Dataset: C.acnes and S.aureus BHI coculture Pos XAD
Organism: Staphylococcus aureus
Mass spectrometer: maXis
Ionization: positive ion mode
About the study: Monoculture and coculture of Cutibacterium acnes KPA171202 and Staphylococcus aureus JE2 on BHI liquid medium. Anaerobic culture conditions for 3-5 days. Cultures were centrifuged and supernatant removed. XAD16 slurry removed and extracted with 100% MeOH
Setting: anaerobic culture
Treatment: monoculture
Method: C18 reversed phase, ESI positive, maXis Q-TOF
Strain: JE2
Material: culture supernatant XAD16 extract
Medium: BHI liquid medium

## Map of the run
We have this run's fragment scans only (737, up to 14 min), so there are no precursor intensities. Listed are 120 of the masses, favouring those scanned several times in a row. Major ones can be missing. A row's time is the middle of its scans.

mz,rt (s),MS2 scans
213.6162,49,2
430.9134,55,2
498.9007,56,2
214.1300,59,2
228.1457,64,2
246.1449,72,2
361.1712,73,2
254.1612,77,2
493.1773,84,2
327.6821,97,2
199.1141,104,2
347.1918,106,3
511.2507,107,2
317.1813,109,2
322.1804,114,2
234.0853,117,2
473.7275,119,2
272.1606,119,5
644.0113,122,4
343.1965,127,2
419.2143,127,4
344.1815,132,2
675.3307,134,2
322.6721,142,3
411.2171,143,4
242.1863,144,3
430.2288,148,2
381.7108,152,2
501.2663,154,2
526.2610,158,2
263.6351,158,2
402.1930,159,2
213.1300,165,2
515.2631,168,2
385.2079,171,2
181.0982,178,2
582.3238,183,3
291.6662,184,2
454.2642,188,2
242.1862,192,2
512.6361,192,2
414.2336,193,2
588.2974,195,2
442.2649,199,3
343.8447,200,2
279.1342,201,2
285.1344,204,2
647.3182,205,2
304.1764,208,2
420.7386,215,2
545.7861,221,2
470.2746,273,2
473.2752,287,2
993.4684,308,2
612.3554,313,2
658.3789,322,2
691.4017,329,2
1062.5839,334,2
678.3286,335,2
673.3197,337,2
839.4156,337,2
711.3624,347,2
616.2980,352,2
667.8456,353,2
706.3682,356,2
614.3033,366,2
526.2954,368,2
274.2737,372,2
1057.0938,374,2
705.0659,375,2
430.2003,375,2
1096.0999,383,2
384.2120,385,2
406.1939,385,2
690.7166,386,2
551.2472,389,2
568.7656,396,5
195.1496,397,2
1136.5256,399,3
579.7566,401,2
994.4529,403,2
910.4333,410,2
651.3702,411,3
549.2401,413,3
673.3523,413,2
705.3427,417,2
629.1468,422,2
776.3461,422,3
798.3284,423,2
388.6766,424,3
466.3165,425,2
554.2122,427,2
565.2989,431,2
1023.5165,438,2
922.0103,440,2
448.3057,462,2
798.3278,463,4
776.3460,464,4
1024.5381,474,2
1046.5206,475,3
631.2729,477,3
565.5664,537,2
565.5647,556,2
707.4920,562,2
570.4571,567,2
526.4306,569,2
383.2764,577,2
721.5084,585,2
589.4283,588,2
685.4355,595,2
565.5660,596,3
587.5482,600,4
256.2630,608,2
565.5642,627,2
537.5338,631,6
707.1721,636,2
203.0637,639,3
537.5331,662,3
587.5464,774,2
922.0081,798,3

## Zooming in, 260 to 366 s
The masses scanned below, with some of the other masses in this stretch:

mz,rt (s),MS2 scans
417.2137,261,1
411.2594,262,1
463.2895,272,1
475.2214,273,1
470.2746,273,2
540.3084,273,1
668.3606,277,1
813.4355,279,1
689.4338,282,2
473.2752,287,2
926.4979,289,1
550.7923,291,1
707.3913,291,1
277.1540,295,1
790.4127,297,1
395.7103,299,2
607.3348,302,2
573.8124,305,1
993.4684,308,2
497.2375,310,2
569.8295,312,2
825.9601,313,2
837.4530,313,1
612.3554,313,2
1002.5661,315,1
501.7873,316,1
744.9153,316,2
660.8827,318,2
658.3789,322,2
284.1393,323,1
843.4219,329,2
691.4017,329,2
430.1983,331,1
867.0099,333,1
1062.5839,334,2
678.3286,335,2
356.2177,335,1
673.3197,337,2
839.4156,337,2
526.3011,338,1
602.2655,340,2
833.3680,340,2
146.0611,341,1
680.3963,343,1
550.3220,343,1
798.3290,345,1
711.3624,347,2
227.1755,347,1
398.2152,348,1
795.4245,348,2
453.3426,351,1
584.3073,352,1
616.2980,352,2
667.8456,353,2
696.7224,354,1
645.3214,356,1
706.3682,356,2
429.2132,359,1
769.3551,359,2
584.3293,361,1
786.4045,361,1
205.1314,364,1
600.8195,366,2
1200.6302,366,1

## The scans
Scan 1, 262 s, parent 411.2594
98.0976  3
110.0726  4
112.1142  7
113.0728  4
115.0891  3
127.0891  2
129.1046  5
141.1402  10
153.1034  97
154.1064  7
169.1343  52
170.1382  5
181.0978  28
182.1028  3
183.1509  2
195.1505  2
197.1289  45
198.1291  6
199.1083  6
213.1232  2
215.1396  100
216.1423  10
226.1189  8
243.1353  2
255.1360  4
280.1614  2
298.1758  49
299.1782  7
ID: Ion C20H35N4O5+, likely [M+H]+ of C20H34N4O5; structure open.
Annotated peaks: 226.1189 = C10H16N3O3+ | 215.1396 = C10H19N2O3+ | 199.1083 = C9H15N2O3+ | 198.1291 = C14H16N+ | 197.1289 = C10H17N2O2+ | 181.0978 = C9H13N2O2+ | 169.1343 = C9H17N2O+ | 153.1034 = C8H13N2O+ | 141.1402 = C8H17N2+ | 110.0726 = C5H8N3+

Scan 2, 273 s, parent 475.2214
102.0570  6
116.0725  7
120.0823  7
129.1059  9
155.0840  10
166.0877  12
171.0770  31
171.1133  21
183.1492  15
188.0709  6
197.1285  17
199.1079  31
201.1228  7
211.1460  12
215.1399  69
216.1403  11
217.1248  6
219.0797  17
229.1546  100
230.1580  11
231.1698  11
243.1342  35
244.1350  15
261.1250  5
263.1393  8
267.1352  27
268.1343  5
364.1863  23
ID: Best ion formula, uncertain: C20H35N4O7S+.
Annotated peaks: 267.1352 = C13H19N2O4+ | 263.1393 = C14H19N2O3+ | 261.1250 = C14H17N2O3+ | 243.1342 = C11H19N2O4+ | 229.1546 = C11H21N2O3+ | 219.0797 = C8H15N2O3S+ | 217.1248 = C14H17O2+ | 215.1399 = C10H19N2O3+ | 211.1460 = C11H19N2O2+ | 199.1079 = C9H15N2O3+ | 197.1285 = C10H17N2O2+ | 188.0709 = C11H10NO2+ | 183.1492 = C10H19N2O+ | 171.1133 = C8H15N2O2+ | 171.0770 = C7H11N2O3+ | 166.0877 = C9H12NO2+ | 120.0823 = C8H10N+

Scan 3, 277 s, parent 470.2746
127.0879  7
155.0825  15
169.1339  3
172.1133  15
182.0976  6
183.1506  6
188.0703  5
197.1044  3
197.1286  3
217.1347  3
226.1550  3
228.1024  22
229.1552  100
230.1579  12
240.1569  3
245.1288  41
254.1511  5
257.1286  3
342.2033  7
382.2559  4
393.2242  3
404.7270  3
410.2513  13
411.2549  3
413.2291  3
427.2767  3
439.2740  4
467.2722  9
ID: Low-mass fragments fit 172.1133 C12H14N+, 127.0879 C6H11N2O+. No formula scored well. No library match.

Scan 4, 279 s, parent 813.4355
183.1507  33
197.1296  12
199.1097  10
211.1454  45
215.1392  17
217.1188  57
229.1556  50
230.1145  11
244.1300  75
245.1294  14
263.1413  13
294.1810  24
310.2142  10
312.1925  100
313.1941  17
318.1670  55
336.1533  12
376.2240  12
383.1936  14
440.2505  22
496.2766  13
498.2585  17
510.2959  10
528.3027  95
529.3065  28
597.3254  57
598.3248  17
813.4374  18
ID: Ion C36H61N8O13+, likely [M+H]+ of C36H60N8O13; structure open.
Annotated peaks: 813.4374 = precursor | 376.2240 = C20H30N3O4+ | 318.1670 = C13H24N3O6+ | 312.1925 = C15H26N3O4+ | 310.2142 = C16H28N3O3+ | 263.1413 = C14H19N2O3+ | 245.1294 = C14H17N2O2+ | 244.1300 = C10H18N3O4+ | 230.1145 = C9H16N3O4+ | 229.1556 = C11H21N2O3+ | 217.1188 = C9H17N2O4+ | 211.1454 = C11H19N2O2+ | 199.1097 = C9H15N2O3+ | 197.1296 = C10H17N2O2+ | 183.1507 = C10H19N2O+

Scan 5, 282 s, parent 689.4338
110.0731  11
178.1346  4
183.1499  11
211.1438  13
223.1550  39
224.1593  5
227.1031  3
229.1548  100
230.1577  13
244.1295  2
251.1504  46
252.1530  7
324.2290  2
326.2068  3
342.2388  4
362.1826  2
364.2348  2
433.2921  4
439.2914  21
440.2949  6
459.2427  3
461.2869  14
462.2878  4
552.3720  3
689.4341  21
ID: Tentatively CC(C)CC(NC(=O)C1CCCN1C(=O)C(CC(C)C)NC(=O)C1CCCN1C(=O)C(CC(C)C)NC(=O)C(N)Cc1cnc[nH]1)C(=O)O or a related isomer (C34H56N8O7, [M+H]+).
Ranked candidates for C34H56N8O7 [M+H]+: CC(C)CC(NC(=O)C1CCCN1C(=O)C(CC(C)C)NC(=O)C1CCCN1C(=O)C(CC(C)C)NC(=O)C(N)Cc1cnc[nH]1)C(=O)O 0.31 | CC(C)CC(N)C(=O)NC(Cc1cnc[nH]1)C(=O)NC(CC(C)C)C(=O)N1CCCC1C(=O)NC(CC(C)C)C(=O)N1CCCC1C(=O)O 0.04 | not listed 0.65
Annotated peaks: 689.4341 = precursor | 223.1550 = C10H23O5+ | 183.1499 = C10H19N2O+ | 178.1346 = C10H16N3+

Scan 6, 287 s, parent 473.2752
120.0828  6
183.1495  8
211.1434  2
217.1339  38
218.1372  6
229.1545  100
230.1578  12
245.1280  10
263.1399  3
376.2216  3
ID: Ion C25H37N4O5+, likely [M+H]+ of C25H36N4O5; structure open.

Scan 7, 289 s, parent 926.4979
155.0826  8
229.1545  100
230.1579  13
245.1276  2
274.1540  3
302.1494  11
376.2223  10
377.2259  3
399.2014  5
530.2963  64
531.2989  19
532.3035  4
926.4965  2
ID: Ion C45H68N9O12+, likely [M+H]+ of C45H67N9O12; structure open.
Annotated peaks: 926.4965 = precursor | 155.0826 = C7H11N2O2+

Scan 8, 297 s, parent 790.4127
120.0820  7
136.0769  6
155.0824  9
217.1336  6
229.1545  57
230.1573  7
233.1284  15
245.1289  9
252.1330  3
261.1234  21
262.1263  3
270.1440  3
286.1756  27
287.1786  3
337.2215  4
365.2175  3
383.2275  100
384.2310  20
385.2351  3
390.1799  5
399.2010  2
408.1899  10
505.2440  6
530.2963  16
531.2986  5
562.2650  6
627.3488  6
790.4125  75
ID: [M+H]+ of C41H55N7O9; probably CCC(C)C(NC(=O)C1CCCN1C(=O)CNC(=O)C1CCCN1C(=O)C(Cc1ccccc1)NC(=O)C1CCCN1C(=O)C(N)Cc1ccc(O)cc1)C(=O)O or a near isomer.
Annotated peaks: 790.4125 = precursor | 562.2650 = C25H36N7O8+ | 408.1899 = C18H26N5O6+ | 337.2215 = C12H29N6O5+ | 245.1289 = C14H17N2O2+ | 155.0824 = C7H11N2O2+ | 136.0769 = C8H10NO+ | 120.0820 = C8H10N+

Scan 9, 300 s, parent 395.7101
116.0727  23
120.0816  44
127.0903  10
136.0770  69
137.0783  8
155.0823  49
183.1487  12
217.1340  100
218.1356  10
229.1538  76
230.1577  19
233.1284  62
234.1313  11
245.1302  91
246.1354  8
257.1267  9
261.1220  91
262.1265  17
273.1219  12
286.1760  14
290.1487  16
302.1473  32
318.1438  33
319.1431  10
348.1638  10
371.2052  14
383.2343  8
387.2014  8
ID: Low-mass fragments fit 136.0770 C8H10NO+, 120.0816 C8H10N+. No formula scored well. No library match.

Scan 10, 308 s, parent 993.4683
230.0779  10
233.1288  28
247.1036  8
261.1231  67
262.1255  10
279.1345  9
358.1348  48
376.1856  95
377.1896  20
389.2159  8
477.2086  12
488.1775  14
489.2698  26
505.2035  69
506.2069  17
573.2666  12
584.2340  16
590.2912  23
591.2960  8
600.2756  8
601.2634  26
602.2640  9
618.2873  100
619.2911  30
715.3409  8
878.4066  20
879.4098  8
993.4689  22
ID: Ion C47H65N10O14+, likely [M+H]+ of C47H64N10O14; structure open.
Annotated peaks: 993.4689 = precursor | 261.1231 = C10H13N8O+ | 233.1288 = C13H17N2O2+ | 230.0779 = C8H12N3O5+

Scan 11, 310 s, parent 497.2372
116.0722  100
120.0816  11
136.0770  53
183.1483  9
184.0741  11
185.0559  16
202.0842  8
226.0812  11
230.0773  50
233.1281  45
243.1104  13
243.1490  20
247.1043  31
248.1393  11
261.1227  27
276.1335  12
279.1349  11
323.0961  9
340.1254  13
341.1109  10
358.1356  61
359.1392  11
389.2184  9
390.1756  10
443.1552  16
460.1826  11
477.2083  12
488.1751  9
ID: Low-mass fragments fit 136.0770 C8H10NO+, 120.0816 C8H10N+, 116.0722 C5H10NO2+. No formula scored well. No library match.

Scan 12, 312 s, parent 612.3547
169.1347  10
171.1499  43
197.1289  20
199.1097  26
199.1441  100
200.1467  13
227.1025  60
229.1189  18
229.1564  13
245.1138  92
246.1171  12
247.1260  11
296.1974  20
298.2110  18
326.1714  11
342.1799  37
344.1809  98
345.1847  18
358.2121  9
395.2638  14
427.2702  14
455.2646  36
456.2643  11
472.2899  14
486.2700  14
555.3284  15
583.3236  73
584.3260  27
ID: No formula scored well. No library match.

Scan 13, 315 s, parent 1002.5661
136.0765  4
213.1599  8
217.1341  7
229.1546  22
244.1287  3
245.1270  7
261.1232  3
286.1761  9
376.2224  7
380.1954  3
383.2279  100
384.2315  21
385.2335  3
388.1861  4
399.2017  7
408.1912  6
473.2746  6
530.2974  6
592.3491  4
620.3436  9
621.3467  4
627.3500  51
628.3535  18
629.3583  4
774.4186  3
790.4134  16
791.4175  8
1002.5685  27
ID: Ion C52H76N9O11+, likely [M+H]+ of C52H75N9O11; structure open.
Annotated peaks: 1002.5685 = precursor | 217.1341 = C13H17N2O+

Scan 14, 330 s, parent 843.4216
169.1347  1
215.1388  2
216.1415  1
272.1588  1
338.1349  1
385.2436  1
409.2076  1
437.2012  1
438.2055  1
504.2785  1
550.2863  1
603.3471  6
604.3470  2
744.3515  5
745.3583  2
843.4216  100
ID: Ion C38H60N8NaO12+, likely [M+Na]+ of C38H60N8O12; structure open. Another ion of the same compound would help confirm this.
Annotated peaks: 843.4216 = precursor | 169.1347 = C9H17N2O+

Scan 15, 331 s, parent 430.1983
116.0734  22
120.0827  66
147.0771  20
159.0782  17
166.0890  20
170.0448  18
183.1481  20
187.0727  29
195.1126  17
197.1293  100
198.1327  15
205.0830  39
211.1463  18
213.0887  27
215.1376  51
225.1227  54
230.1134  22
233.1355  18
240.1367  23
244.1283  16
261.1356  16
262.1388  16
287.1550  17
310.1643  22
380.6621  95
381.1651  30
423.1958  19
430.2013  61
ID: Low-mass fragments fit 147.0771 C5H11N2O3+. No formula scored well. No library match.

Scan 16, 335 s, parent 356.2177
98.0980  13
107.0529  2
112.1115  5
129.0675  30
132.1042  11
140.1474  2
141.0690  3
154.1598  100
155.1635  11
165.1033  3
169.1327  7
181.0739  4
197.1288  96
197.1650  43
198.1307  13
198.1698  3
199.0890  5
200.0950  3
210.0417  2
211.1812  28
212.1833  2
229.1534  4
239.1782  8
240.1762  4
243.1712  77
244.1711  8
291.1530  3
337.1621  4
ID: Best ion formula, uncertain: C17H30N3O5+.
Annotated peaks: 244.1711 = C16H22NO+ | 243.1712 = C12H23N2O3+ | 239.1782 = C13H23N2O2+ | 211.1812 = C12H23N2O+ | 197.1650 = C11H21N2O+ | 197.1288 = C10H17N2O2+ | 154.1598 = C10H20N+ | 129.0675 = C5H9N2O2+

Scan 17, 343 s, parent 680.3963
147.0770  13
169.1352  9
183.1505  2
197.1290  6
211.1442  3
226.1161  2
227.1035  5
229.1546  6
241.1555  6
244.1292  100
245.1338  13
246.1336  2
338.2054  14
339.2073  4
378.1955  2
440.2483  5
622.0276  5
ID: Ion C32H54N7O9+, likely [M+H]+ of C32H53N7O9; structure open.
Annotated peaks: 338.2054 = C12H28N5O6+ | 241.1555 = C12H21N2O3+ | 227.1035 = C10H15N2O4+ | 197.1290 = C10H17N2O2+ | 169.1352 = C9H17N2O+ | 147.0770 = C5H11N2O3+

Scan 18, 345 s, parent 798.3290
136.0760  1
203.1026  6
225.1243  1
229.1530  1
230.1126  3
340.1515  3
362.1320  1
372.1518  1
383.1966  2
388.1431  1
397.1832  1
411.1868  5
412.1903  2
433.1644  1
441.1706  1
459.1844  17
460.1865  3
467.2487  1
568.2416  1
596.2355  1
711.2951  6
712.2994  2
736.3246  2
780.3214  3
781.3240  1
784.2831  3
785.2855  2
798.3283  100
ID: Best ion formula, uncertain: C35H49N7NaO13+.
Annotated peaks: 798.3283 = precursor | 780.3214 = C35H47N7NaO12+ | 229.1530 = C9H22N2NaO3+ | 225.1243 = C11H17N2O3+ | 136.0760 = C8H10NO+

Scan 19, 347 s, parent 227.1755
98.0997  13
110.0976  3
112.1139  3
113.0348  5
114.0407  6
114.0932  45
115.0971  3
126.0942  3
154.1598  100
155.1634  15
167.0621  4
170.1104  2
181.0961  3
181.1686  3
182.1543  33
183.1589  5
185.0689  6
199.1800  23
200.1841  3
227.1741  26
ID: Best ion formula, uncertain: C12H23N2O2+. The call may need more than this one scan.
Ranked candidates for C12H22N2O2 [M+H]+: Cyclo(L-leucyl-leucyl), CC(C)CC1NC(=O)C(CC(C)C)NC1=O 0.26 | Cyclo-(Leu-Ile), CCC(C)C1N=C(O)C(CC(C)C)N=C1O 0.03 | cyclo(L-isoleucyl-isoleucyl), CCC(C)C1NC(=O)C(C(C)CC)NC1=O 0.03 | not listed 0.68
Annotated peaks: 227.1741 = precursor | 182.1543 = C11H20NO+ | 154.1598 = C10H20N+ | 113.0348 = C4H5N2O2+

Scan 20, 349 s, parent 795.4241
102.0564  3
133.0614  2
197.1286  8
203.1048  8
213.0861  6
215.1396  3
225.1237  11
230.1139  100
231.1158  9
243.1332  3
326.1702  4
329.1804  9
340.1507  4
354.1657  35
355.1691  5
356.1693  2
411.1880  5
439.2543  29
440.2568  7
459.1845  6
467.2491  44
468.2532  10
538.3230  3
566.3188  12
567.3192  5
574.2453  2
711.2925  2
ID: Ion C36H59N8O12+, likely [M+H]+ of C36H58N8O12; structure open.
Ranked candidates for C36H58N8O12 [M+H]+: CCC(C)C(NC(=O)C(CCC(=O)O)NC(=O)C(CC(C)C)NC(=O)C1CCC(=O)N1)C(=O)NC(C(=O)N1CCCC1C(=O)NC(CC(N)=O)C(=O)O)C(C)C (in silico) 0.08 | CCC(C)C(NC(=O)C1CCC(=O)N1)C(=O)NC(CCC(=O)O)C(=O)NC(C(=O)NC(C(=O)N1CCCC1C(=O)NC(CC(N)=O)C(=O)O)C(C)C)C(C)CC (in silico) 0.03 | not listed 0.89
Annotated peaks: 230.1139 = C9H16N3O4+ | 225.1237 = C11H17N2O3+

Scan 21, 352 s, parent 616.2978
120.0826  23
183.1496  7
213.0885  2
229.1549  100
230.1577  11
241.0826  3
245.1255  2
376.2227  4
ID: Ion C30H42N5O9+, likely [M+H]+ of C30H41N5O9; structure open.
Ranked candidates for C30H41N5O9 [M+H]+: CCC(C)C(NC(=O)C1CCCN1C(=O)C(Cc1ccccc1)NC(=O)C(CCC(=O)O)NC(=O)C1CCC(=O)N1)C(=O)O (in silico) 0.07 | CC(C)CC(NC(=O)C1CCCN1C(=O)C(Cc1ccccc1)NC(=O)C(CCC(=O)O)NC(=O)C1CCC(=O)N1)C(=O)O (in silico) 0.04 | not listed 0.89
Annotated peaks: 183.1496 = C10H19N2O+

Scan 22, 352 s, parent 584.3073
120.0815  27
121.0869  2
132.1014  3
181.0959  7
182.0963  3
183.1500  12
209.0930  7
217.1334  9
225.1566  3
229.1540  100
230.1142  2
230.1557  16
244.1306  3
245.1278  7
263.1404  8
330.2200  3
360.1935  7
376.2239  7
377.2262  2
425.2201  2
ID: Ion C30H42N5O7+, likely [M+H]+ of C30H41N5O7; structure open. Class: Polypeptides.
Annotated peaks: 376.2239 = C20H30N3O4+ | 360.1935 = C19H26N3O4+ | 263.1404 = C14H19N2O3+ | 209.0930 = C10H13N2O3+ | 183.1500 = C10H19N2O+ | 120.0815 = C8H10N+

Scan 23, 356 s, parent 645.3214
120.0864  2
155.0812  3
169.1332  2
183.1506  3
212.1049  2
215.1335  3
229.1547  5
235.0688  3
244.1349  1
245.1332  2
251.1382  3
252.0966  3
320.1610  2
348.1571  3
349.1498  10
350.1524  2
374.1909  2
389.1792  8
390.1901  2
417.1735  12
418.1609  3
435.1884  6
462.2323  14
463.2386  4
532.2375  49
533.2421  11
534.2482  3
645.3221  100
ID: Ion C29H46N6NaO9+, likely [M+Na]+ of C29H46N6O9; structure open.
Annotated peaks: 645.3221 = precursor | 532.2375 = C23H35N5NaO8+ | 251.1382 = C11H20N2NaO3+ | 183.1506 = C10H19N2O+

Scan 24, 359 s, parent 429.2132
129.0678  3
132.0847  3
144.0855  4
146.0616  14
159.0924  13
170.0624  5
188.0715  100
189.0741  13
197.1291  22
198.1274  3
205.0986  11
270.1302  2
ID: Ion C22H29N4O5+, likely [M+H]+ of C22H28N4O5; structure open.
Annotated peaks: 205.0986 = C11H13N2O2+ | 197.1291 = C10H17N2O2+ | 188.0715 = C11H10NO2+ | 159.0924 = C10H11N2+ | 146.0616 = C9H8NO+

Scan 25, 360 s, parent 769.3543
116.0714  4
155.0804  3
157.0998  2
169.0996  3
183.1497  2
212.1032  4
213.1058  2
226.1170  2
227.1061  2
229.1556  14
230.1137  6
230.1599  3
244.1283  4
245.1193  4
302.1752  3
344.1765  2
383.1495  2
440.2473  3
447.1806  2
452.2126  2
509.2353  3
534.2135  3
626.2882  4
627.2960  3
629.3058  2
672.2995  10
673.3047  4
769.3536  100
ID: Ion C39H50N6NaO9+, likely [M+Na]+ of C39H50N6O9; structure open. Another ion of the same compound would help confirm this.
Annotated peaks: 769.3536 = precursor | 672.2995 = C37H42N3O9+ | 245.1193 = C15H17O3+ | 244.1283 = C8H19N3NaO4+ | 229.1556 = C11H21N2O3+ | 183.1497 = C10H19N2O+ | 155.0804 = C5H12N2NaO2+ | 116.0714 = C5H10NO2+

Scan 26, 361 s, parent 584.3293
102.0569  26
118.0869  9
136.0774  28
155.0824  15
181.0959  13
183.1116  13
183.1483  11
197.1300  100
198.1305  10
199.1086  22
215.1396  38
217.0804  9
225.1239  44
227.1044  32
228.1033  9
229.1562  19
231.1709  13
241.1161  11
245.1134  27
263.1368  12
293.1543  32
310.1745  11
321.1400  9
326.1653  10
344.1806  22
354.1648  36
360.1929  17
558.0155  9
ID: Low-mass fragments fit 136.0774 C8H10NO+, 118.0869 C5H12NO2+. No formula scored well. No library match.

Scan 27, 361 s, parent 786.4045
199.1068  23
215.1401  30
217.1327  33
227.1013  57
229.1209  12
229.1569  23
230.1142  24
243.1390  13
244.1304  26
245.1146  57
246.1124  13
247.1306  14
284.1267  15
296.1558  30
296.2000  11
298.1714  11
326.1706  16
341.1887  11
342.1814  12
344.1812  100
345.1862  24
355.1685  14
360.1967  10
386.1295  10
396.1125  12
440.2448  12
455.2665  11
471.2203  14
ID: Ion C38H56N7O11+, likely [M+H]+ of C38H55N7O11; structure open. This scan alone may not settle the call.
Annotated peaks: 341.1887 = C20H25N2O3+ | 296.1558 = C23H20+• | 243.1390 = C16H19O2+ | 230.1142 = C9H16N3O4+ | 229.1569 = C11H21N2O3+ | 215.1401 = C10H19N2O3+ | 199.1068 = C7H13N5O2+•

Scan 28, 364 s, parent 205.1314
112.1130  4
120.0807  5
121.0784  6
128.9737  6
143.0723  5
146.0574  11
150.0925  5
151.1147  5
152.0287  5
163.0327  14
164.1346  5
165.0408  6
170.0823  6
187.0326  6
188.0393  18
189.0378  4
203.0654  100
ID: Best ion formula, uncertain: C10H18N2NaO+. Another ion of the same compound would help confirm this. Some main peaks are unassigned, so the spectrum may be mixed.

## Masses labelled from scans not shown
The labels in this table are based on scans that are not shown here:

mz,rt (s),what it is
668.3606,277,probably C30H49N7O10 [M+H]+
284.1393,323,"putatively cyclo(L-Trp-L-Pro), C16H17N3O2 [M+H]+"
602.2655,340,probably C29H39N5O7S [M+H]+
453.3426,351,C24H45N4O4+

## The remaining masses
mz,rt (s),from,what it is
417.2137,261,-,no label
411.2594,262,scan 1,probably C20H34N4O5 [M+H]+
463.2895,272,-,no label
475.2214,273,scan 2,tentatively C20H35N4O7S+
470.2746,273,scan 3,no label
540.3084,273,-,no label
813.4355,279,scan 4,probably C36H60N8O13 [M+H]+
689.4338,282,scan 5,"tentatively CC(C)CC(NC(=O)C1CCCN1C(=O)C(CC(C)C)NC(=O)C1CCCN1C(=O)C(CC(C)C)NC(=O)C(N)Cc1cnc[nH]1)C(=O)O or an isomer, C34H56N8O7 [M+H]+"
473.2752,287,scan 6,probably C25H36N4O5 [M+H]+
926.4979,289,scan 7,probably C45H67N9O12 [M+H]+
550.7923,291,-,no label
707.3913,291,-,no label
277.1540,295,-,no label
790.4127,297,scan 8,"likely CCC(C)C(NC(=O)C1CCCN1C(=O)CNC(=O)C1CCCN1C(=O)C(Cc1ccccc1)NC(=O)C1CCCN1C(=O)C(N)Cc1ccc(O)cc1)C(=O)O or an isomer, C41H55N7O9 [M+H]+"
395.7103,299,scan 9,no label
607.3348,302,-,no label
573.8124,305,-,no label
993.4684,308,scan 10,probably C47H64N10O14 [M+H]+
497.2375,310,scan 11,no label
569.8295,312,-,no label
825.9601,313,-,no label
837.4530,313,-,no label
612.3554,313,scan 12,no label
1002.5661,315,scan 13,probably C52H75N9O11 [M+H]+
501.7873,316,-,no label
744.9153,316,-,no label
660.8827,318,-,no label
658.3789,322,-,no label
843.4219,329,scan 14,probably C38H60N8O12 [M+Na]+
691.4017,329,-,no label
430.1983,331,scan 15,no label
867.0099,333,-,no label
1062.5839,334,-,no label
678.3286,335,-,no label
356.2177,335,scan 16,tentatively C17H30N3O5+
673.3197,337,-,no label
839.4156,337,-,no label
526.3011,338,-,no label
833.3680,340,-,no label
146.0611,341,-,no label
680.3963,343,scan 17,probably C32H53N7O9 [M+H]+
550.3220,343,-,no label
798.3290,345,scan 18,tentatively C35H49N7NaO13+
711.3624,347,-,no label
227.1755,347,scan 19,tentatively C12H23N2O2+
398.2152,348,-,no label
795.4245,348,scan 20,probably C36H58N8O12 [M+H]+
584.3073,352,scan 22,probably C30H41N5O7 [M+H]+
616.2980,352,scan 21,probably C30H41N5O9 [M+H]+
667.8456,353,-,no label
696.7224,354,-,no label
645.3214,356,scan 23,probably C29H46N6O9 [M+Na]+
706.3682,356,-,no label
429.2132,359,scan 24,probably C22H28N4O5 [M+H]+
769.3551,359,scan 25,probably C39H50N6O9 [M+Na]+
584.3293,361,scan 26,no label
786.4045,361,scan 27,probably C38H55N7O11 [M+H]+
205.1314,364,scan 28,tentatively C10H18N2NaO+ (the spectrum may be mixed)
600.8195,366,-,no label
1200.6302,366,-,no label